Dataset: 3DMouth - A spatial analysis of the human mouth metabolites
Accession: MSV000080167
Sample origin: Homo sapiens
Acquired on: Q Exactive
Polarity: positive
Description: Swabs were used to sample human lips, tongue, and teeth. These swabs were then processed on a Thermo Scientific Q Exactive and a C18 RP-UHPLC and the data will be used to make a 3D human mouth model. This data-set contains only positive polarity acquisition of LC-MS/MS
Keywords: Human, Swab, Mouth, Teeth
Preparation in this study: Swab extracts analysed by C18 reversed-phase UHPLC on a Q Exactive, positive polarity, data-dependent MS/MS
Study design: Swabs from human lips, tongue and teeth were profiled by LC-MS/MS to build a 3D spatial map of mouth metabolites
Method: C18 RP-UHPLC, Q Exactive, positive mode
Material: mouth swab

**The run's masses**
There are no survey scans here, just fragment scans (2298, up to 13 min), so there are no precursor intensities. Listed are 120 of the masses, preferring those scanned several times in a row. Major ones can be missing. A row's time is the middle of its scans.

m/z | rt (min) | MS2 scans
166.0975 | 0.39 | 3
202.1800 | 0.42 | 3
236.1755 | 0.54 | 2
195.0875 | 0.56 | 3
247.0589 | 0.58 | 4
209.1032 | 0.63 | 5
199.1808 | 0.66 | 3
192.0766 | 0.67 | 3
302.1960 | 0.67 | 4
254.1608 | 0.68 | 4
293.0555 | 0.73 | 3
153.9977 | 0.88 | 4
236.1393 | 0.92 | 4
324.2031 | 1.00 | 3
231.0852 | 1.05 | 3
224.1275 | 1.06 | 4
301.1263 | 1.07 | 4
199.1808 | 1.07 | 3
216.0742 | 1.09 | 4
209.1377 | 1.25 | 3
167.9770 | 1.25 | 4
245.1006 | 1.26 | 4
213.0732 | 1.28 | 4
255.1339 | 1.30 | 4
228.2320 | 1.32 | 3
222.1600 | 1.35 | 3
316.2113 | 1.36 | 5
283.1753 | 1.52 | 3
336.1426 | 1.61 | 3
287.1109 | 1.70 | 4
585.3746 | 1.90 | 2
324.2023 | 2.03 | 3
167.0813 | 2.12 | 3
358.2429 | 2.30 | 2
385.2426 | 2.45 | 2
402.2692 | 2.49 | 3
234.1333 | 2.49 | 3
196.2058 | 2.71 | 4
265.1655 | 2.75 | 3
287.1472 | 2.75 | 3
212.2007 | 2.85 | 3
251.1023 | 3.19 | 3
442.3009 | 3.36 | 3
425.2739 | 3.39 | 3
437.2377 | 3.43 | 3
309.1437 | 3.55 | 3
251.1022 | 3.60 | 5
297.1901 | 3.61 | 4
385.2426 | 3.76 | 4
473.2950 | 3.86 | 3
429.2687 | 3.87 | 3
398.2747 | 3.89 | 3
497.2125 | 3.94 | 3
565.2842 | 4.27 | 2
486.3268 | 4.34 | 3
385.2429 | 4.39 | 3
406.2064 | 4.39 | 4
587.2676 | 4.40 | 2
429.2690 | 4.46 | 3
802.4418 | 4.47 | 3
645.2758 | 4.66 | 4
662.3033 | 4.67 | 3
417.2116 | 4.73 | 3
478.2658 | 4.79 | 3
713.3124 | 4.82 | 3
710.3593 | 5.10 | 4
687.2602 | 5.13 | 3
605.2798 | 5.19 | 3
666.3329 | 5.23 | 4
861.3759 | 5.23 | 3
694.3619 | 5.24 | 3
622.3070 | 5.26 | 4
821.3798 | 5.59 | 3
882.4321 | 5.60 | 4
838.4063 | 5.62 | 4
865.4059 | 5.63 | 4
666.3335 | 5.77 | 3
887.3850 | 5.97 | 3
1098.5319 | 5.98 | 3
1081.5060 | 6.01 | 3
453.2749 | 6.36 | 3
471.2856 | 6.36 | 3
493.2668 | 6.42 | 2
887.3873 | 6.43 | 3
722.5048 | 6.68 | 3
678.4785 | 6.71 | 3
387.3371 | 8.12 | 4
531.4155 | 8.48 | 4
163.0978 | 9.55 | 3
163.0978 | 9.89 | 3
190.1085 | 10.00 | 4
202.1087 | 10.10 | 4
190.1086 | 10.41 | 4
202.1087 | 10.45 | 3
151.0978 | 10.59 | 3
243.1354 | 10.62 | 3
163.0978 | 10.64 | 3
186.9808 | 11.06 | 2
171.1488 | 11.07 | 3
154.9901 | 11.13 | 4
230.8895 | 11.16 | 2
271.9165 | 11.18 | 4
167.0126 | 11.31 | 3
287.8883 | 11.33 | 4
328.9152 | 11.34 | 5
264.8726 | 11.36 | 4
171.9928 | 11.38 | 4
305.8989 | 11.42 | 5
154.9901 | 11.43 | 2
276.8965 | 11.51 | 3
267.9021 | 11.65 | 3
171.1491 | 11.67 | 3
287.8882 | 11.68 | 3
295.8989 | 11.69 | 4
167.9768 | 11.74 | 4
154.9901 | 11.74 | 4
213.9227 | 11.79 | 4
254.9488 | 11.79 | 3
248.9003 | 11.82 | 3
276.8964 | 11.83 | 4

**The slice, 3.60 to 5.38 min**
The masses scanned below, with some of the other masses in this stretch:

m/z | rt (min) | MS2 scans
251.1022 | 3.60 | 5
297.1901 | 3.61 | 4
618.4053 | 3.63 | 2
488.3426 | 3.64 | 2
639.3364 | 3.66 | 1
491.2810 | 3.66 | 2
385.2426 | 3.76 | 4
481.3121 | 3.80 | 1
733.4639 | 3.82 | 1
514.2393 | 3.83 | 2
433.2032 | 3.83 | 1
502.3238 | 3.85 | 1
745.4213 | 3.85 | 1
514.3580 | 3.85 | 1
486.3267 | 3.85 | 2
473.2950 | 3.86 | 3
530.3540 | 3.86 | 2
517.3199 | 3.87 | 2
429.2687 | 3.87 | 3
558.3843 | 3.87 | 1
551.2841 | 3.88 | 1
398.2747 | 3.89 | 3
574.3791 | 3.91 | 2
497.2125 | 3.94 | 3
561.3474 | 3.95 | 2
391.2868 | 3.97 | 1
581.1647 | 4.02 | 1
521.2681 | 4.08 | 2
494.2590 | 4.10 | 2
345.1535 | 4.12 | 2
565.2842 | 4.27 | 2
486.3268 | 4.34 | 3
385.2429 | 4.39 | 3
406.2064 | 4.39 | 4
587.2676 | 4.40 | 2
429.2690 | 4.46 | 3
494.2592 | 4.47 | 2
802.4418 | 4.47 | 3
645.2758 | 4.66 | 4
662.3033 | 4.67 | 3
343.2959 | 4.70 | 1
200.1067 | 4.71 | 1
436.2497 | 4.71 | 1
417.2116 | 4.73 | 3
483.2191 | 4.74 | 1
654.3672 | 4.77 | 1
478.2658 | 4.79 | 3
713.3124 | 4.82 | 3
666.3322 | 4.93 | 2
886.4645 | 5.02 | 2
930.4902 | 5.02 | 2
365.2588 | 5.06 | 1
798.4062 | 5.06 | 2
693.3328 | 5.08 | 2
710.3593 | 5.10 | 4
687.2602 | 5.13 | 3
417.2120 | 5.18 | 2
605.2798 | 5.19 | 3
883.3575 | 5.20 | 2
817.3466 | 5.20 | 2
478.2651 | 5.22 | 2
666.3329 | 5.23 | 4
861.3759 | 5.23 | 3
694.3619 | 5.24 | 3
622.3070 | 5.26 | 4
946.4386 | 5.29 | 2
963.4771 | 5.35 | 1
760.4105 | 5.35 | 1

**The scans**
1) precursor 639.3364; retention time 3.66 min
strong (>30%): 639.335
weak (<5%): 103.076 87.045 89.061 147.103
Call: [M+K]+ of C28H56O13; best candidate, uncertain: C=CCOCCOCCOCCOCCOCCOCCOCCOCCOCCOCCOCCOCCOC. This ion alone may not settle the call. (p = 0.52).
Assigned peaks:
639.335: precursor
147.103: C7H15O3+
103.076: C5H11O2+
89.061: C4H9O2+
87.045: C4H7O2+

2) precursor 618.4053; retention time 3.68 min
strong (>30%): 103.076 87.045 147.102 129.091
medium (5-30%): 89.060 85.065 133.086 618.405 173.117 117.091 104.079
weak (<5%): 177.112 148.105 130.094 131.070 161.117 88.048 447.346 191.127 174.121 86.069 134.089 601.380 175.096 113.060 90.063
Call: Comes out with scan 1, and the two masses fit one molecule, C28H56O13, as [M+K]+ there and [M+NH4]+ here. [M+NH4]+ of C28H56O13; best candidate, uncertain: C=CCOCCOCCOCCOCCOCCOCCOCCOCCOCCOCCOCCOCCOC. (p = 0.58).
Assigned peaks:
618.405: precursor
177.112: C8H17O4+
173.117: C9H17O3+
147.102: C7H15O3+
129.091: C7H13O2+
117.091: C6H13O2+
103.076: C5H11O2+
89.060: C4H9O2+
87.045: C4H7O2+
85.065: C5H9O+
Candidates for C28H56O13 [M+NH4]+, with the chance of each:
C=CCOCCOCCOCCOCCOCCOCCOCCOCCOCCOCCOCCOCCOC 58%
COCCOCCOCCOCCOCCOCCOCCOCCOCCOCCOCCOC1CCCCO1 5%
C=COCCCOCCOCCOCCOCCOCCOCCOCCOCCOCCOCCOCCOC 3%
other 34%

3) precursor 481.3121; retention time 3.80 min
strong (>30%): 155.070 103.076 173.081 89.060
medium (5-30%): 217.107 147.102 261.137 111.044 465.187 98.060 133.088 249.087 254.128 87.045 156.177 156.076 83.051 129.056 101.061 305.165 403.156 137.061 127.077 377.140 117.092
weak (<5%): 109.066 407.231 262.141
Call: Fragments with one fitting formula: 127.077 C7H11O2+, 117.092 C6H13O2+, 89.060 C4H9O2+, 87.045 C4H7O2+, 83.051 C5H7O+. No formula scored well. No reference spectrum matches.

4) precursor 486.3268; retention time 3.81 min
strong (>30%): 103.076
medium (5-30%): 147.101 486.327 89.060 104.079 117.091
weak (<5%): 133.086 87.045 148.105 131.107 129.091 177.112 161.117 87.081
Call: [M+NH4]+ of C22H44O10; best candidate, uncertain: C=CCOCCOCCOCCOCCOCCOCCOCCOCCOCCOC. (p = 0.59).
Assigned peaks:
486.327: precursor
147.101: C7H15O3+
117.091: C6H13O2+
103.076: C5H11O2+
89.060: C4H9O2+
Candidates for C22H44O10 [M+NH4]+, with the chance of each:
C=CCOCCOCCOCCOCCOCCOCCOCCOCCOCCOC 59%
other 41%

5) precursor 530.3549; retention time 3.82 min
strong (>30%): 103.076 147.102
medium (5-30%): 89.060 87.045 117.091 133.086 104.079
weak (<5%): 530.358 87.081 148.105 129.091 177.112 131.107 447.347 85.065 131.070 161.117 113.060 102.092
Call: [M+NH4]+ of C24H48O11; best candidate, uncertain: C=CCOCCOCCOCCOCCOCCOCCOCCOCCOCCOCCOC. (p = 0.55).
Assigned peaks:
530.358: precursor
147.102: C7H15O3+
117.091: C6H13O2+
103.076: C5H11O2+
89.060: C4H9O2+
87.045: C4H7O2+
Candidates for C24H48O11 [M+NH4]+, with the chance of each:
C=CCOCCOCCOCCOCCOCCOCCOCCOCCOCCOCCOC 55%
C=COCCCOCCOCCOCCOCCOCCOCCOCCOCCOCCOC 3%
other 42%

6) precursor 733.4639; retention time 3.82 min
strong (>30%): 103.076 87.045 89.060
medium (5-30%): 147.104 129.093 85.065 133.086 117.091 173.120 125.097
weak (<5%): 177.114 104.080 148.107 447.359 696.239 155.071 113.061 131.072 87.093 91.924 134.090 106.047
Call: Fragments with one fitting formula: 125.097 C8H13O+, 89.060 C4H9O2+, 87.045 C4H7O2+. No formula scored well. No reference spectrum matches.

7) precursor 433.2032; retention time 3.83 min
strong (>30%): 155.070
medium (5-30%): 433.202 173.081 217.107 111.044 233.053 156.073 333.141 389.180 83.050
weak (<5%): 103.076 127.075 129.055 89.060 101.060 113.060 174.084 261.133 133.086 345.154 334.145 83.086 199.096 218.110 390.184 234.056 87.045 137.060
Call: [M+H]+ of C20H32O10; best candidate, uncertain: 1,4,7,14,17,20-hexaoxacyclohexacosane-8,13,21,26-tetrone, O=C1CCCCC(=O)OCCOCCOC(=O)CCCCC(=O)OCCOCCO1. (p = 0.66).
Assigned peaks:
389.180: C18H29O9+ loss of C2H4O
217.107: C10H17O5+
173.081: C8H13O4+
129.055: C6H9O3+
127.075: C7H11O2+
111.044: C6H7O2+
103.076: C5H11O2+
83.050: C5H7O+
Candidates for C20H32O10 [M+H]+, with the chance of each:
1,4,7,14,17,20-hexaoxacyclohexacosane-8,13,21,26-tetrone, O=C1CCCCC(=O)OCCOCCOC(=O)CCCCC(=O)OCCOCCO1 66%
other 34%

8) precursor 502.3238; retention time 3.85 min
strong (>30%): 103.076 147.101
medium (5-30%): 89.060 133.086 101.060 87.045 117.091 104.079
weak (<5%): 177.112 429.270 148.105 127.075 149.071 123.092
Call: Likely formula C22H44O11 ([M+NH4]+, ion C22H48NO11+). (p = 0.87).
Assigned peaks:
147.101: C7H15O3+
117.091: C6H13O2+
103.076: C5H11O2+
101.060: C5H9O2+
89.060: C4H9O2+
87.045: C4H7O2+
Candidates, with the chance of each:
COCCOCCOCCOCCOCCOCCOCCOCCOCCOCC1CO1 as [M+NH4]+ 7%
COCCOCCOCCOCCOCCOCCOCCOCCOCCOCCOCN as [M+H]+ 7%
COCCOCCOCCOCCOCCOCCOCCOCCOCCOCCC=O as [M+NH4]+ 7%
COCCOCCOCCOCCOCCOCCOCCOCCOCCOCC(C)=O as [M+NH4]+ 4%
other 75%

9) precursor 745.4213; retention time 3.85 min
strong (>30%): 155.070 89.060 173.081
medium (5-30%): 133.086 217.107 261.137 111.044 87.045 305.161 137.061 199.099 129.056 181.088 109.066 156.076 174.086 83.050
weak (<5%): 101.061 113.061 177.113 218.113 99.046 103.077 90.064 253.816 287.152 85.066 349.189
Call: Best ion formula, uncertain: C34H65O17+. (p = 0.70).
Assigned peaks:
305.161: C14H25O7+
217.107: C10H17O5+
173.081: C8H13O4+
111.044: C6H7O2+
109.066: C7H9O+
89.060: C4H9O2+
87.045: C4H7O2+
83.050: C5H7O+

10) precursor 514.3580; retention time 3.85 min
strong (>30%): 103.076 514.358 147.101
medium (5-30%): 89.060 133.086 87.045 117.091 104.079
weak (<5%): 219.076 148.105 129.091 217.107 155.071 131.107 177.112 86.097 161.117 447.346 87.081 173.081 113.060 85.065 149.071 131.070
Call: Best ion formula, uncertain: C24H52NO10+. This ion alone may not settle the call. (p = 0.65).
Assigned peaks:
514.358: precursor
147.101: C7H15O3+
117.091: C6H13O2+
103.076: C5H11O2+
89.060: C4H9O2+
87.045: C4H7O2+

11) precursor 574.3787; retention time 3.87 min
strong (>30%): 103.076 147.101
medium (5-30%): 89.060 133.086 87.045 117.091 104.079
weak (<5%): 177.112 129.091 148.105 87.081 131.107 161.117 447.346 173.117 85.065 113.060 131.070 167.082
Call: [M+NH4]+ of C26H52O12; best candidate, uncertain: C=CCOCCOCCOCCOCCOCCOCCOCCOCCOCCOCCOCCOC. (p = 0.50).
Assigned peaks:
147.101: C7H15O3+
117.091: C6H13O2+
103.076: C5H11O2+
89.060: C4H9O2+
87.045: C4H7O2+
Candidates for C26H52O12 [M+NH4]+, with the chance of each:
C=CCOCCOCCOCCOCCOCCOCCOCCOCCOCCOCCOCCOC 50%
COCCOCCOCCOCCOCCOCCOCCOCCOCCOCCOC1CCCCO1 6%
COCCOCCOCCOCCOCCOCCOCCOCCOCCOCCC(=O)OC(C)(C)C 5%
other 39%

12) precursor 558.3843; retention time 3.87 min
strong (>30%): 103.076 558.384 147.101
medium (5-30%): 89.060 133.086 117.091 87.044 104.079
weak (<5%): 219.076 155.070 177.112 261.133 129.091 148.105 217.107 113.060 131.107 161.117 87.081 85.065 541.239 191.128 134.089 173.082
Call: Likely formula C26H52O11 ([M+NH4]+, ion C26H56NO11+). (p = 0.86).
Assigned peaks:
558.384: precursor
147.101: C7H15O3+
117.091: C6H13O2+
103.076: C5H11O2+
89.060: C4H9O2+
87.044: C4H7O2+
Candidates, with the chance of each:
COCCOCCOCCOCCOCCOCCOCCOCCOCCCCC(=O)OC(C)(C)C as [M+NH4]+ (in silico) 8%
CCCNCCOCCOCCOCCOCCOCCOCCOCCOCCOCCOCCOC as [M+H]+ 7%
COCCOCCOCCOCCOCCOCCOCCOCCOC(C)C(=O)OC(C)CC(C)C as [M+NH4]+ 3%
other 82%

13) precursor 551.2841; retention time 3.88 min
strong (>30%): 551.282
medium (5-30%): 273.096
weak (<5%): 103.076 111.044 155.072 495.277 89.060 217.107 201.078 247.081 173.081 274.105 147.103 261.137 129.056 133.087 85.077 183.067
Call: Comes out with scan 5, and the two masses fit one molecule, C24H48O11, as [M+NH4]+ there and [M+K]+ here. The ion is then C24H48KO11+.
Assigned peaks:
551.282: precursor
274.105: C12H18O7+•
273.096: C12H17O7+
247.081: C10H15O7+
217.107: C10H17O5+
173.081: C8H13O4+
129.056: C6H9O3+
111.044: C6H7O2+
103.076: C5H11O2+
89.060: C4H9O2+

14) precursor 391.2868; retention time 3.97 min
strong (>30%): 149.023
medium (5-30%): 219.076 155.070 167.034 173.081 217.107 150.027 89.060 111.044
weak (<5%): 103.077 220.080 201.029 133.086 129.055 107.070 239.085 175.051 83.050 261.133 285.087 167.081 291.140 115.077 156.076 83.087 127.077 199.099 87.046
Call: Best ion formula, uncertain: C24H39O4+. (p = 0.66).
Assigned peaks:
173.081: C8H13O4+
167.034: C8H7O4+
149.023: C8H5O3+
111.044: C6H7O2+

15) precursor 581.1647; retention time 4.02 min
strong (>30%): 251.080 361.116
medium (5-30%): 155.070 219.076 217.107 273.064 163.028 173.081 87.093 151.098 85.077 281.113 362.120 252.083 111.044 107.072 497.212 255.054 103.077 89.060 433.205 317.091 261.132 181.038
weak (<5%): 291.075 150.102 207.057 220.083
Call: Fragments with one fitting formula: 89.060 C4H9O2+, 87.093 C4H11N2+, 85.077 C4H9N2+. No formula scored well. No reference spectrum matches.

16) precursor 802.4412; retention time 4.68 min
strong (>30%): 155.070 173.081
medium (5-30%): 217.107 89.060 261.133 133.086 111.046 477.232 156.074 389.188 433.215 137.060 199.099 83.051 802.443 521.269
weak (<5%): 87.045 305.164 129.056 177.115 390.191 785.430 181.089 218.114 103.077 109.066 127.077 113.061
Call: Best ion formula, uncertain: C36H68NO18+. (p = 0.81).
Assigned peaks:
802.443: precursor
477.232: C22H37O11+
433.215: C31H29O2+
261.133: C12H21O6+
217.107: C10H17O5+
173.081: C8H13O4+
137.060: C8H9O2+
89.060: C4H9O2+
87.045: C4H7O2+

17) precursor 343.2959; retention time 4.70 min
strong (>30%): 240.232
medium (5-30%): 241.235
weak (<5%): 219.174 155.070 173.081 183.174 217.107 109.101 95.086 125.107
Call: The ion is C19H39N2O3+. This scan alone may not settle the call. (p = 0.97).
Assigned peaks:
240.232: C15H30NO+

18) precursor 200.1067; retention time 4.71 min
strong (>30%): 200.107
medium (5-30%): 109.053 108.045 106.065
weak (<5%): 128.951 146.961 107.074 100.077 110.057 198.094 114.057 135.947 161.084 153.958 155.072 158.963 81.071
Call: Likely formula C13H13NO ([M+H]+, ion C13H14NO+). (p = 0.99). Class: Benzene and substituted derivatives.
Assigned peaks:
200.107: precursor
109.053: C6H7NO+•
108.045: C6H6NO+ loss of C7H8
107.074: C7H9N+•
106.065: C7H8N+ loss of C6H6O
100.077: C5H10NO+
Candidates for C13H13NO [M+H]+, with the chance of each:
p-(p-Toluidino)phenol, Cc1ccc(Nc2ccc(O)cc2)cc1 16%
4-(2-methylanilino)phenol, Cc1ccccc1Nc1ccc(O)cc1 3%
other 81%

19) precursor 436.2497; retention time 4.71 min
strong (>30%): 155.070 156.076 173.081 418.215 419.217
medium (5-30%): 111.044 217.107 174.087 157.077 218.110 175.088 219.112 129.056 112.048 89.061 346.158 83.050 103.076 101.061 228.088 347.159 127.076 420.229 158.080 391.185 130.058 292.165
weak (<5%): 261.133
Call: Fragments with one fitting formula: 174.087 C6H12N3O3+, 89.061 C4H9O2+. No formula scored well. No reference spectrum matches.

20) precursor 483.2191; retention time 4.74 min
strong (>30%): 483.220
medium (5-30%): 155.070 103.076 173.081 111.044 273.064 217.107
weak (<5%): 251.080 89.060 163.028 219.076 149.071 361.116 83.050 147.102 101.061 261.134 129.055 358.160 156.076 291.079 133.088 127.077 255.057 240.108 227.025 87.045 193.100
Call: Likely formula C22H36O10 ([M+Na]+, ion C22H36NaO10+). This ion alone may not settle the call. (p = 0.84).
Assigned peaks:
483.220: precursor
361.116: C15H21O10+
261.134: C12H21O6+
217.107: C10H17O5+
173.081: C8H13O4+
147.102: C7H15O3+
129.055: C6H9O3+
111.044: C6H7O2+
103.076: C5H11O2+
89.060: C4H9O2+
87.045: C4H7O2+
83.050: C5H7O+

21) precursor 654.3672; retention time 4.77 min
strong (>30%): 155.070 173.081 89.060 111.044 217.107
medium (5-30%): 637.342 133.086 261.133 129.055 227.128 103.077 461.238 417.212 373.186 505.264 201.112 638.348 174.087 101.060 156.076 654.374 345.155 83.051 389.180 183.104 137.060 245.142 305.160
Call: Best ion formula, uncertain: C30H56NO14+. (p = 0.67).
Assigned peaks:
654.374: precursor
637.342: C30H53O14+ loss of NH3
505.264: C24H41O11+
461.238: C22H37O10+
417.212: C20H33O9+
389.180: C18H29O9+
373.186: C18H29O8+
345.155: C16H25O8+
305.160: C14H25O7+
261.133: C12H21O6+
227.128: C12H19O4+
217.107: C10H17O5+
201.112: C10H17O4+
173.081: C8H13O4+
137.060: C8H9O2+
129.055: C6H9O3+
111.044: C6H7O2+
101.060: C5H9O2+
89.060: C4H9O2+
83.051: C5H7O+

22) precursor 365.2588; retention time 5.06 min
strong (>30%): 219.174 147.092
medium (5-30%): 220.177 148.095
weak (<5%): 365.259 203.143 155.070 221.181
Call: Tentative formulas, best first: C24H33N2O+, score 0.80. The first would be C24H32N2O as [M+H]+. Assuming C24H33N2O+: fragment formulas: 219.174 C15H23O+, 147.092 C9H11N2+. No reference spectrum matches.

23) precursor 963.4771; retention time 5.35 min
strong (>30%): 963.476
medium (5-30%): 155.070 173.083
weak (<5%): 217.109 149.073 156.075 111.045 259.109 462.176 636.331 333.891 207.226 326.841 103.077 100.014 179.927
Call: Fragments with one fitting formula: 111.045 C6H7O2+, 103.077 C5H11O2+. No formula scored well. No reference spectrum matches.

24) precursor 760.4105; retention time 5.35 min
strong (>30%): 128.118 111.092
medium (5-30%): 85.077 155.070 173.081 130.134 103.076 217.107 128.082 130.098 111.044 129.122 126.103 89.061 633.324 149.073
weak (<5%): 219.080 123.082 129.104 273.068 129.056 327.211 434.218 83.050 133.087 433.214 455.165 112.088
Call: Fragments with one fitting formula: 130.134 C6H16N3+, 111.092 C6H11N2+, 89.061 C4H9O2+, 85.077 C4H9N2+. No formula scored well. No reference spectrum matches.

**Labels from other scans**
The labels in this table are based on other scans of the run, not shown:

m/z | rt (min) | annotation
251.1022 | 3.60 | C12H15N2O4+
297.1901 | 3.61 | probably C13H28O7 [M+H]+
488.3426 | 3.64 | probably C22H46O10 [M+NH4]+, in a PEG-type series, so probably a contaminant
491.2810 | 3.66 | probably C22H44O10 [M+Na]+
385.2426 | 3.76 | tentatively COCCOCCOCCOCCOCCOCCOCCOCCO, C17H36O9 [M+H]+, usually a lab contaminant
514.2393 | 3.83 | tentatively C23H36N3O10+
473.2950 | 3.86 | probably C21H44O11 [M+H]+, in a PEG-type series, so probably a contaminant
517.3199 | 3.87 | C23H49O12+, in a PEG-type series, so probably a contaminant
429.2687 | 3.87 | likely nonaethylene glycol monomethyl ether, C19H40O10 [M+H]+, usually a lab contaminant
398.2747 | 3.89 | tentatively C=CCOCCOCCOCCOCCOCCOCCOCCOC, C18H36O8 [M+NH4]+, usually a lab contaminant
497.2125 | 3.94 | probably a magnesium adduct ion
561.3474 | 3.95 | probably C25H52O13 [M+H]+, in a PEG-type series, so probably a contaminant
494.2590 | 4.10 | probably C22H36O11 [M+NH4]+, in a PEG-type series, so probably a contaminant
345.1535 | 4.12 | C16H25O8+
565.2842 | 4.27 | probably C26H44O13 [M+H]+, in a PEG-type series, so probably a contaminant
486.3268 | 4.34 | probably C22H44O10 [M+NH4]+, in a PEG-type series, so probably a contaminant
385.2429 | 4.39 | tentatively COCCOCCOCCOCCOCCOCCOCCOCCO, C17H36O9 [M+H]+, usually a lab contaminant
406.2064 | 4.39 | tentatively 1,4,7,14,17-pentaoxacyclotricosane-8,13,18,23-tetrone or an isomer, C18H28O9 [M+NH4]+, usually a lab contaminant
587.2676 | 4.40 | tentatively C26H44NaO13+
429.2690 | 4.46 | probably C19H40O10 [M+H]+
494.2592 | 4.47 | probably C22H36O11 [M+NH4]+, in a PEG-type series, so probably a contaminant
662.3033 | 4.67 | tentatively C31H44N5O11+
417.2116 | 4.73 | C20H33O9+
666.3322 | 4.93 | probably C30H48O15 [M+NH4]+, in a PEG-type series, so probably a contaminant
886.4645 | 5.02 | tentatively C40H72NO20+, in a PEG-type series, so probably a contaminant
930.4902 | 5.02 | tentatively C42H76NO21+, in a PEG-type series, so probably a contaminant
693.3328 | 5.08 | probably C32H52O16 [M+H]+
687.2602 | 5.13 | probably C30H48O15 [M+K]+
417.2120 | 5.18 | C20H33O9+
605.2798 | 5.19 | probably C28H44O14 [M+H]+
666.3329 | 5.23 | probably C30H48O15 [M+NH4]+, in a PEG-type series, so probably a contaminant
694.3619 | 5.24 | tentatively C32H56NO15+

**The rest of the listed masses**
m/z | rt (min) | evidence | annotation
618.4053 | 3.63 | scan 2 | tentatively C=CCOCCOCCOCCOCCOCCOCCOCCOCCOCCOCCOCCOCCOC, C28H56O13 [M+NH4]+, usually a lab contaminant
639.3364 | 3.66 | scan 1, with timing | probably [M+K]+ of the molecule that gives 618.4053 (tentatively C=CCOCCOCCOCCOCCOCCOCCOCCOCCOCCOCCOCCOCCOC), usually a lab contaminant
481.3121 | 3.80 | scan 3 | unknown
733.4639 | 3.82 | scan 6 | unknown
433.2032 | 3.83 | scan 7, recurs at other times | tentatively 1,4,7,14,17,20-hexaoxacyclohexacosane-8,13,21,26-tetrone, C20H32O10 [M+H]+, usually a lab contaminant (perhaps background, or a peak's tail)
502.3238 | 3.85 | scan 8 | probably C22H44O11 [M+NH4]+
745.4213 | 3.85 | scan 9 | tentatively C34H65O17+, in a PEG-type series, so probably a contaminant
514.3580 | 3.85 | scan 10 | tentatively C24H52NO10+, in a PEG-type series, so probably a contaminant
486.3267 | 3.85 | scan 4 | tentatively C=CCOCCOCCOCCOCCOCCOCCOCCOCCOCCOC, C22H44O10 [M+NH4]+, usually a lab contaminant
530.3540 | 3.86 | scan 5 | tentatively C=CCOCCOCCOCCOCCOCCOCCOCCOCCOCCOCCOC, C24H48O11 [M+NH4]+, usually a lab contaminant
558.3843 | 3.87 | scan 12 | probably C26H52O11 [M+NH4]+, in a PEG-type series, so probably a contaminant
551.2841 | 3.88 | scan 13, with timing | probably [M+K]+ of the molecule that gives 530.3540 (tentatively C=CCOCCOCCOCCOCCOCCOCCOCCOCCOCCOCCOC), usually a lab contaminant
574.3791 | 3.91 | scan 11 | tentatively C=CCOCCOCCOCCOCCOCCOCCOCCOCCOCCOCCOCCOC, C26H52O12 [M+NH4]+, usually a lab contaminant
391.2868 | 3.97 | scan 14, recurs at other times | tentatively C24H39O4+ (perhaps background, or a peak's tail)
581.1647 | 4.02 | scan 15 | unknown
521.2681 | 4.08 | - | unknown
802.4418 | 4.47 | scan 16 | tentatively C36H68NO18+, in a PEG-type series, so probably a contaminant
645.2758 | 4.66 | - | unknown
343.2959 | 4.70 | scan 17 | probably C19H39N2O3+
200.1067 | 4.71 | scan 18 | probably C13H13NO [M+H]+
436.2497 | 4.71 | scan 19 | unknown
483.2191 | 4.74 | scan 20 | probably C22H36O10 [M+Na]+
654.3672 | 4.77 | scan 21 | tentatively C30H56NO14+
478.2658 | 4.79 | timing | probably [M+NH4]+ of the molecule that gives 483.2191 (C22H36O10)
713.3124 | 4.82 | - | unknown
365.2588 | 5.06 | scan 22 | unknown
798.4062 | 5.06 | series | likely an ethoxylated polymer, one of a series 44.026 Da apart in neutral mass
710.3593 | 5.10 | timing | probably [M+NH4]+ of the molecule that gives 693.3328 (C32H52O16)
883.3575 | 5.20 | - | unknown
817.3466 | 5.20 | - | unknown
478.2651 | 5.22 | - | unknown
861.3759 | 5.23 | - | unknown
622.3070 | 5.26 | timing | probably [M+NH4]+ of the molecule that gives 605.2798 (C28H44O14)
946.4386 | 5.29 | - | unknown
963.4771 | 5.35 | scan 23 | unknown
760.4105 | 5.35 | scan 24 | unknown

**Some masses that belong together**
- At 3.63 min, 2 masses probably come from one molecule, tentatively C=CCOCCOCCOCCOCCOCCOCCOCCOCCOCCOCCOCCOCCOC (C28H56O13), usually a lab contaminant: 618.4053 [M+NH4]+ and 639.3364 [M+K]+.
- At 3.86 min, 2 masses probably come from one molecule, tentatively C=CCOCCOCCOCCOCCOCCOCCOCCOCCOCCOCCOC (C24H48O11), usually a lab contaminant: 530.3540 [M+NH4]+ and 551.2841 [M+K]+.
- At 4.74 min, 2 masses probably come from one molecule, C22H36O10: 483.2191 [M+Na]+ and 478.2658 [M+NH4]+.
- At 5.08 min, 2 masses probably come from one molecule, C32H52O16: 693.3328 [M+H]+ and 710.3593 [M+NH4]+.
- At 5.19 min, 2 masses probably come from one molecule, C28H44O14: 605.2798 [M+H]+ and 622.3070 [M+NH4]+.